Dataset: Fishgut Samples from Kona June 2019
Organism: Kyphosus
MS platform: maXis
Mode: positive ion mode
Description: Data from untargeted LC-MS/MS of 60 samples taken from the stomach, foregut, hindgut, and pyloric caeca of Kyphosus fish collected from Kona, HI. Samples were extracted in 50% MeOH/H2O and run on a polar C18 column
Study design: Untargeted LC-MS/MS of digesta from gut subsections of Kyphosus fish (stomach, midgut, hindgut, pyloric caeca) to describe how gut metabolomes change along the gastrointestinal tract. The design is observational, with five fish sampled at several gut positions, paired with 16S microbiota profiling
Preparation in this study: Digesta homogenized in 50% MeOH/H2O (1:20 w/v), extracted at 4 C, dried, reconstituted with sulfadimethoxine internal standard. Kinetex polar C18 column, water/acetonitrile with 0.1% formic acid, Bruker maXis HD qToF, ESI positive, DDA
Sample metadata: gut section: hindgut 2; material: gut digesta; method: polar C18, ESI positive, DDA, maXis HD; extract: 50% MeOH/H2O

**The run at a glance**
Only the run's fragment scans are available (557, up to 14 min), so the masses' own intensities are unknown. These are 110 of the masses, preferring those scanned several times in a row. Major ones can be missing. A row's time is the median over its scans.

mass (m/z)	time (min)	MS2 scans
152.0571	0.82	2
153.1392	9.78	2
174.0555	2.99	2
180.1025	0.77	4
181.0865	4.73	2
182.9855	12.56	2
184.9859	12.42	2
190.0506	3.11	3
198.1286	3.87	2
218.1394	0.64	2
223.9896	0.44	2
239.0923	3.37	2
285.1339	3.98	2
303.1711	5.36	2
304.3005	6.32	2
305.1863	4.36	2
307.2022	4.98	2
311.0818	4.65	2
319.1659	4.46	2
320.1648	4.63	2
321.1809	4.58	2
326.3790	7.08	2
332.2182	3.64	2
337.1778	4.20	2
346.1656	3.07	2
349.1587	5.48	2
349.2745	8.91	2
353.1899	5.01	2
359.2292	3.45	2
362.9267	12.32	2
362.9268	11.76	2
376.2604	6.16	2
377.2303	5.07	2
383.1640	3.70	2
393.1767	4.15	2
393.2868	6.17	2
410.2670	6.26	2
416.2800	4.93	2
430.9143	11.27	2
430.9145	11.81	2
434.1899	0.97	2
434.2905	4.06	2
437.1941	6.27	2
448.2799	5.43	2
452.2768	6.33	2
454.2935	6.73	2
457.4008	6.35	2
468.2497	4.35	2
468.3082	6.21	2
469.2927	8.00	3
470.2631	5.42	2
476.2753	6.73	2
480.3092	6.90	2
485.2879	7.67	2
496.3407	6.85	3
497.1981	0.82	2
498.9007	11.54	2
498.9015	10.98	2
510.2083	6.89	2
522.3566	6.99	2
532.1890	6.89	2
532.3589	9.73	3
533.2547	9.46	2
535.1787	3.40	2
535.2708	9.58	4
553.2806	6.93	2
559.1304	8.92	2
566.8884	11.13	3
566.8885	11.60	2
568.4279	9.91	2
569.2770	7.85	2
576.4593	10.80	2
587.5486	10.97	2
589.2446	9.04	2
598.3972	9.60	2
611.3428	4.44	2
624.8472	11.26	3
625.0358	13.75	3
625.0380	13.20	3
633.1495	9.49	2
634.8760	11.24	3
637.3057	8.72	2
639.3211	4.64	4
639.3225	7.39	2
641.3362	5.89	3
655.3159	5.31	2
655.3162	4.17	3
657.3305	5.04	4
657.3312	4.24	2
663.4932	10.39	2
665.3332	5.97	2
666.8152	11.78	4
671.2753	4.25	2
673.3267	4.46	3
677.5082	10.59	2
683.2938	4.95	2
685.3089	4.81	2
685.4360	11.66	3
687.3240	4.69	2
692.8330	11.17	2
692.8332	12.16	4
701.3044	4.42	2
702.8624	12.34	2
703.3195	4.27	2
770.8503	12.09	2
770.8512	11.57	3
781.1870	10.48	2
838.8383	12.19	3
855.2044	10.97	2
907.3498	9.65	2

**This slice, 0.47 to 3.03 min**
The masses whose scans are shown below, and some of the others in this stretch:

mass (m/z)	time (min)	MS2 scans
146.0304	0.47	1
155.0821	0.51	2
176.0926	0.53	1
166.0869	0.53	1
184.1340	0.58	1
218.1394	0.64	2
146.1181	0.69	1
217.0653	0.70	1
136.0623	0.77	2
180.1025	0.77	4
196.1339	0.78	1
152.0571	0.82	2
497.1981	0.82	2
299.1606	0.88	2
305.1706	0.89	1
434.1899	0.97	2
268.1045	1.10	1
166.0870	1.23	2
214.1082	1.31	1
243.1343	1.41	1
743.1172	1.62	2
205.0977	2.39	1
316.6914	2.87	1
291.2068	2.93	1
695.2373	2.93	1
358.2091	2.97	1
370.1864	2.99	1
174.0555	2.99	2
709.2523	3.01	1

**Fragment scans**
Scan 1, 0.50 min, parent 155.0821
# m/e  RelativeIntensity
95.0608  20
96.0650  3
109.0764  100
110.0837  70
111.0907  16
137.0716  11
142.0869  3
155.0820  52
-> The ion is C7H11N2O2+. Estimated probability 1.00.
Structure candidates for C7H10N2O2 [M+H]+, most likely first: 2-(3,5-dimethylimidazol-4-yl)acetic acid, Cc1ncn(C)c1CC(=O)O 0.09; 2-(2,3-dimethylimidazol-4-yl)acetic acid, Cc1ncc(CC(=O)O)n1C 0.03; other 0.88
Fragment ions: 95.0608 = C5H7N2+; 109.0764 = C6H9N2+; 137.0716 = C7H9N2O+; 155.0820 = C7H11N2O2+ (precursor)

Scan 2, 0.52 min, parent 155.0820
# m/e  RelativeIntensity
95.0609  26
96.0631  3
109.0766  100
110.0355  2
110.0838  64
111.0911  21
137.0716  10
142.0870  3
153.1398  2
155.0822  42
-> The ion is C7H11N2O2+. Estimated probability 1.00.
Structure candidates for C7H10N2O2 [M+H]+, most likely first: 2-(3,5-dimethylimidazol-4-yl)acetic acid, Cc1ncn(C)c1CC(=O)O 0.09; 2-(2,3-dimethylimidazol-4-yl)acetic acid, Cc1ncc(CC(=O)O)n1C 0.03; other 0.88
Fragment ions: 95.0609 = C5H7N2+; 109.0766 = C6H9N2+; 111.0911 = C6H11N2+; 137.0716 = C7H9N2O+; 155.0822 = C7H11N2O2+ (precursor)

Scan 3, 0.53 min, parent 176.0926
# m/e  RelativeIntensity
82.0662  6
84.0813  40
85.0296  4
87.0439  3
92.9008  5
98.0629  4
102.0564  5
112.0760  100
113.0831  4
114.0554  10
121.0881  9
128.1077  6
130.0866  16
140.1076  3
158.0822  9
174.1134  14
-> C7H14NO4+; most likely C7H13NO4 as [M+H]+. No structure assigned. Estimated probability 0.90. Likely class: Carboxylic acids and derivatives.
Structure candidates for C7H13NO4 [M+H]+, most likely first: 2-(ethylamino)pentanedioic acid, CCNC(CCC(=O)O)C(=O)O 0.50; other 0.50
Fragment ions: 82.0662 = C5H8N+; 84.0813 = C5H10N+; 112.0760 = C6H10NO+; 114.0554 = C5H8NO2+; 130.0866 = C6H12NO2+; 158.0822 = C7H12NO3+

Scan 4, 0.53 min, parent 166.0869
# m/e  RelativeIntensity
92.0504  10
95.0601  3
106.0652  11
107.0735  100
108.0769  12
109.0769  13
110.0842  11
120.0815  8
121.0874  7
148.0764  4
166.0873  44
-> C9H12NO2+; most likely C9H11NO2 as [M+H]+. No structure assigned. Estimated probability 0.95. Likely class: Pyridines and derivatives.
Fragment ions: 92.0504 = C6H6N+; 106.0652 = C7H8N+; 107.0735 = C7H9N+•; 120.0815 = C8H10N+; 148.0764 = C9H10NO+; 166.0873 = C9H12NO2+ (precursor)

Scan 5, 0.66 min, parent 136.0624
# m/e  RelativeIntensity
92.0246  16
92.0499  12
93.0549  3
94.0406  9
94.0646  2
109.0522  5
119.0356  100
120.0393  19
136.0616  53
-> Formula C5H5N5 ([M+H]+), rings plus double bonds: 6. No structure assigned.
Fragment ions: 92.0246 = C4H2N3+; 94.0406 = C4H4N3+; 109.0522 = C4H5N4+; 119.0356 = C5H3N4+; 136.0616 = C5H6N5+ (precursor)

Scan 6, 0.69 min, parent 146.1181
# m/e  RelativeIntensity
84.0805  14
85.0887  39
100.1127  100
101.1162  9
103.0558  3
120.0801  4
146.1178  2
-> The ion is C7H16NO2+. Estimated probability 1.00. Likely class: Carboxylic acids and derivatives.
Fragment ions: 84.0805 = C5H10N+; 100.1127 = C6H14N+; 146.1178 = C7H16NO2+ (precursor)

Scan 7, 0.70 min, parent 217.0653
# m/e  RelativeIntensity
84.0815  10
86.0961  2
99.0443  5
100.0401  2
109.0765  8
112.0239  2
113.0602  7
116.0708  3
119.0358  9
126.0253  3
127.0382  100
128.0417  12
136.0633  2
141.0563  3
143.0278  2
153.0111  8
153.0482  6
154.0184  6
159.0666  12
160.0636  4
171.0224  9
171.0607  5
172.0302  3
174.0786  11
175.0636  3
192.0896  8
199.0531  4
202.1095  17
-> Fragments with one fitting formula: 109.0765 C6H9N2+, 84.0815 C5H10N+.

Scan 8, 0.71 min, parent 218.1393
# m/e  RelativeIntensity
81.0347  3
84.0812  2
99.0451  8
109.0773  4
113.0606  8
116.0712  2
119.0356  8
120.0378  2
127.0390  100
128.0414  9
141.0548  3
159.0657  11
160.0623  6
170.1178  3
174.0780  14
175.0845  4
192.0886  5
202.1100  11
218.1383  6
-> Best ion formula, uncertain: C10H20NO4+. Much of the strong signal is not assigned to this ion.

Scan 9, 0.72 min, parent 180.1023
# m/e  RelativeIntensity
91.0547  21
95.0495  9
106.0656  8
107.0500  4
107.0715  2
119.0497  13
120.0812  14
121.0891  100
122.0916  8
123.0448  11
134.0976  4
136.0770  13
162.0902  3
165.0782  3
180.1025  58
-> C10H14NO2+; most likely C10H13NO2 as [M+H]+. No structure assigned. Estimated probability 0.96. Likely class: Pyridines and derivatives.
Fragment ions: 91.0547 = C7H7+; 95.0495 = C6H7O+; 106.0656 = C7H8N+; 119.0497 = C8H7O+; 120.0812 = C8H10N+; 121.0891 = C8H11N+•; 123.0448 = C7H7O2+; 136.0770 = C8H10NO+; 180.1025 = C10H14NO2+ (precursor)

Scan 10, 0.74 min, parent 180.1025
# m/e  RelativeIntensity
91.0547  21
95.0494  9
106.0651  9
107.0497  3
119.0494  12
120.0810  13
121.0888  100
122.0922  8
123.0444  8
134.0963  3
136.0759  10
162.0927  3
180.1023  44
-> C10H14NO2+; most likely C10H13NO2 as [M+H]+. No structure assigned. Estimated probability 0.97. Likely class: Pyridines and derivatives.
Fragment ions: 91.0547 = C7H7+; 95.0494 = C6H7O+; 106.0651 = C7H8N+; 119.0494 = C8H7O+; 120.0810 = C8H10N+; 121.0888 = C8H11N+•; 123.0444 = C7H7O2+; 136.0759 = C8H10NO+; 180.1023 = C10H14NO2+ (precursor)

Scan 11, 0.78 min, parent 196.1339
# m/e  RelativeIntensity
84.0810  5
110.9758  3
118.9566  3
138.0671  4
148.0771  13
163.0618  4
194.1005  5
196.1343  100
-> The ion is C11H18NO2+. Estimated probability 0.94.
Fragment ions: 84.0810 = C5H10N+; 138.0671 = C8H10O2+•; 148.0771 = C9H10NO+; 196.1343 = C11H18NO2+ (precursor)

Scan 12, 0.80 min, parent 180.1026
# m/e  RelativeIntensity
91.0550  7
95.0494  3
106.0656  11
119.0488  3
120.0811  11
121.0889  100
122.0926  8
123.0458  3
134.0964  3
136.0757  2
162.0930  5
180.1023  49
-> C10H14NO2+; most likely C10H13NO2 as [M+H]+. No structure assigned. Estimated probability 0.97. Likely class: Pyridines and derivatives.
Fragment ions: 91.0550 = C7H7+; 106.0656 = C7H8N+; 120.0811 = C8H10N+; 121.0889 = C8H11N+•; 180.1023 = C10H14NO2+ (precursor)

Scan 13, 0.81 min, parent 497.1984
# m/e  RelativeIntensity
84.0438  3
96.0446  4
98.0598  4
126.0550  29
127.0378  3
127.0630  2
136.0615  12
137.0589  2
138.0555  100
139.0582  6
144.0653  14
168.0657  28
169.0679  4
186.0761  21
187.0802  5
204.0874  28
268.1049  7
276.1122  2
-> (NAG)(NAM)-None, C19H32N2O13, [M+H]+, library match (level 2). SMILES C1(NC(C)=O)C(OC2C(CO)OC(O)C(NC(C)=O)C2OC(C)C(=O)O)OC(CO)C(O)C1O. Belongs to Organic oxygen compounds > Organooxygen compounds.
Fragment ions: 84.0438 = C4H6NO+; 98.0598 = C5H8NO+; 126.0550 = C6H8NO2+; 138.0555 = C7H8NO2+; 144.0653 = C6H10NO3+; 168.0657 = C8H10NO3+; 186.0761 = C8H12NO4+; 204.0874 = C8H14NO5+ HexNAc oxonium

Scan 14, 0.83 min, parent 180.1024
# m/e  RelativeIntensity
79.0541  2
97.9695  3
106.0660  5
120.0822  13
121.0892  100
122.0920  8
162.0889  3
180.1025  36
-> C10H14NO2+; most likely C10H13NO2 as [M+H]+. No structure assigned. Estimated probability 0.97. Likely class: Pyridines and derivatives.
Fragment ions: 106.0660 = C7H8N+; 121.0892 = C8H11N+•; 180.1025 = C10H14NO2+ (precursor)

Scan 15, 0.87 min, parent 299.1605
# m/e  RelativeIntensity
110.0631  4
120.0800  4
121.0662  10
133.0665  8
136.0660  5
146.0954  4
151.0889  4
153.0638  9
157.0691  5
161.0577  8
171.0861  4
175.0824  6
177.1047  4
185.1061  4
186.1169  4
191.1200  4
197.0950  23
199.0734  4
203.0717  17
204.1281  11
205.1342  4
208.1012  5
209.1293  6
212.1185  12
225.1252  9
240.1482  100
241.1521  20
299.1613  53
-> Fragments with one fitting formula: 121.0662 C8H9O+. Formula candidates: C14H23N2O5+, score 0.13.

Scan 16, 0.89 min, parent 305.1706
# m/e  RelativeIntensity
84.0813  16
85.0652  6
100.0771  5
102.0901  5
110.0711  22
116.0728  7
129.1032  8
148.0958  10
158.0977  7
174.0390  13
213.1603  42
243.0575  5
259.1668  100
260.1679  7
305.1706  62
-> Best ion formula, uncertain: C13H25N2O6+. Estimated probability 0.82. Likely class: Carboxylic acids and derivatives.
Fragment ions: 84.0813 = C5H10N+; 85.0652 = C5H9O+; 129.1032 = C6H13N2O+; 158.0977 = C11H12N+; 174.0390 = C6H8NO5+; 213.1603 = C11H21N2O2+; 259.1668 = C12H23N2O4+; 305.1706 = C13H25N2O6+ (precursor)

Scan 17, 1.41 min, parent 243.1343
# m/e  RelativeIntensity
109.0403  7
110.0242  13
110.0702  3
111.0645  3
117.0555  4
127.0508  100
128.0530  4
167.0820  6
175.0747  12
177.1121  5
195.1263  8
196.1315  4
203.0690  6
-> C11H19N2O4+; most likely C11H18N2O4 as [M+H]+. No structure assigned. Estimated probability 0.90.
Fragment ions: 109.0403 = C5H5N2O+; 110.0242 = C5H4NO2+; 117.0555 = C5H9O3+; 127.0508 = C5H7N2O2+; 167.0820 = C8H11N2O2+; 177.1121 = C8H17O4+

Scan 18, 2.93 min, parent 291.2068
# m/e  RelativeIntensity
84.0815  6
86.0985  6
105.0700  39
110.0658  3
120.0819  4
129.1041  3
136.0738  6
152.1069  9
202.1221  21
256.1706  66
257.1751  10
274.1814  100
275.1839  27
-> Formula only (level 4): C17H26N2O2, [M+H]+.
Fragment ions: 84.0815 = C5H10N+; 105.0700 = C8H9+; 120.0819 = C8H10N+; 152.1069 = C9H14NO+; 202.1221 = C13H16NO+; 256.1706 = C17H22NO+; 274.1814 = C17H24NO2+

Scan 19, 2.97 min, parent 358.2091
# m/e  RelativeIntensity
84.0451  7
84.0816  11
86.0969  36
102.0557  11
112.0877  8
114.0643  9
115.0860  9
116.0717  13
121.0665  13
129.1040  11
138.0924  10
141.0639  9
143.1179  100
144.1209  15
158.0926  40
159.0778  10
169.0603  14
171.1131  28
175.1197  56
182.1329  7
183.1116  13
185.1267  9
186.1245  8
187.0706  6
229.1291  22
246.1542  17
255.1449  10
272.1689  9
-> Fragments with one fitting formula: 138.0924 C8H12NO+, 116.0717 C5H10NO2+, 115.0860 C5H11N2O+, 102.0557 C4H8NO2+, 86.0969 C5H12N+, 84.0816 C5H10N+, 84.0451 C4H6NO+. Formula candidates: C15H28N5O5+, score 0.16.

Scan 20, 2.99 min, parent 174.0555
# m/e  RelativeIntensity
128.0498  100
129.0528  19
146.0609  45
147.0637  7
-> [M+H]+ of C10H7NO2; best candidate, uncertain: 2-quinolinecarboxylic acid, O=C(O)c1ccc2ccccc2n1. Estimated probability 0.64.
Structure candidates for C10H7NO2 [M+H]+, most likely first: 2-quinolinecarboxylic acid, O=C(O)c1ccc2ccccc2n1 0.64; other 0.36
Fragment ions: 128.0498 = C9H6N+; 146.0609 = C9H8NO+

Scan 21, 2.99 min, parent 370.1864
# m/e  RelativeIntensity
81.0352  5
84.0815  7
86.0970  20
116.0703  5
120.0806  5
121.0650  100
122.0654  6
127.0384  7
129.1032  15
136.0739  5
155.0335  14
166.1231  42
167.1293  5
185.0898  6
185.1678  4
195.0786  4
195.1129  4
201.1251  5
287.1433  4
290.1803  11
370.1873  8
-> Fragments with one fitting formula: 129.1032 C6H13N2O+, 116.0703 C5H10NO2+, 86.0970 C5H12N+, 84.0815 C5H10N+.

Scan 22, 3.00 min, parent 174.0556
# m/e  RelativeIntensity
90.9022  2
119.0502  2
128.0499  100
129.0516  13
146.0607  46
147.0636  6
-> The ion is C10H8NO2+. Estimated probability 1.00. Likely class: Indoles and derivatives.
Fragment ions: 128.0499 = C9H6N+; 146.0607 = C9H8NO+

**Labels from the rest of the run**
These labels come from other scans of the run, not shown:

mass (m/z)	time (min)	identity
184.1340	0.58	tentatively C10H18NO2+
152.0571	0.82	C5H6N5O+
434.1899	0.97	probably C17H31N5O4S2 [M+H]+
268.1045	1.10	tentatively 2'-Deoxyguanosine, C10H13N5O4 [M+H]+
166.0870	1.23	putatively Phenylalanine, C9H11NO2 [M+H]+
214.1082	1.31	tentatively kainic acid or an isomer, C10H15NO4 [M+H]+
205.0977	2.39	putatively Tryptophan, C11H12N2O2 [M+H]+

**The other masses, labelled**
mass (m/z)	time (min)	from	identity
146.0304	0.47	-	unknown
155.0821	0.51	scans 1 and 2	C7H11N2O2+
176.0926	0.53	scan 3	probably C7H13NO4 [M+H]+
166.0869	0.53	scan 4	probably C9H11NO2 [M+H]+
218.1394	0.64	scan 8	tentatively C10H20NO4+ (the spectrum may be mixed)
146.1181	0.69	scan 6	C7H16NO2+
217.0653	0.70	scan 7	unknown
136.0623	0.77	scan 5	probably C5H5N5 [M+H]+
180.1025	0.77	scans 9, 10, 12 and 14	probably C10H13NO2 [M+H]+
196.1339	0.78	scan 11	C11H18NO2+
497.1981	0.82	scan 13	putatively (NAG)(NAM)-None, C19H32N2O13 [M+H]+
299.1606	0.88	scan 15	unknown
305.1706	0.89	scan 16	tentatively C13H25N2O6+
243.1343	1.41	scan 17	probably C11H18N2O4 [M+H]+
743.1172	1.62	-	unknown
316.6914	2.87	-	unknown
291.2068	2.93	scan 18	probably C17H26N2O2 [M+H]+
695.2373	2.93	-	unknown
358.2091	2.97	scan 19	unknown
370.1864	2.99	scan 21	unknown
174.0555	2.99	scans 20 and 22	tentatively 2-quinolinecarboxylic acid, C10H7NO2 [M+H]+
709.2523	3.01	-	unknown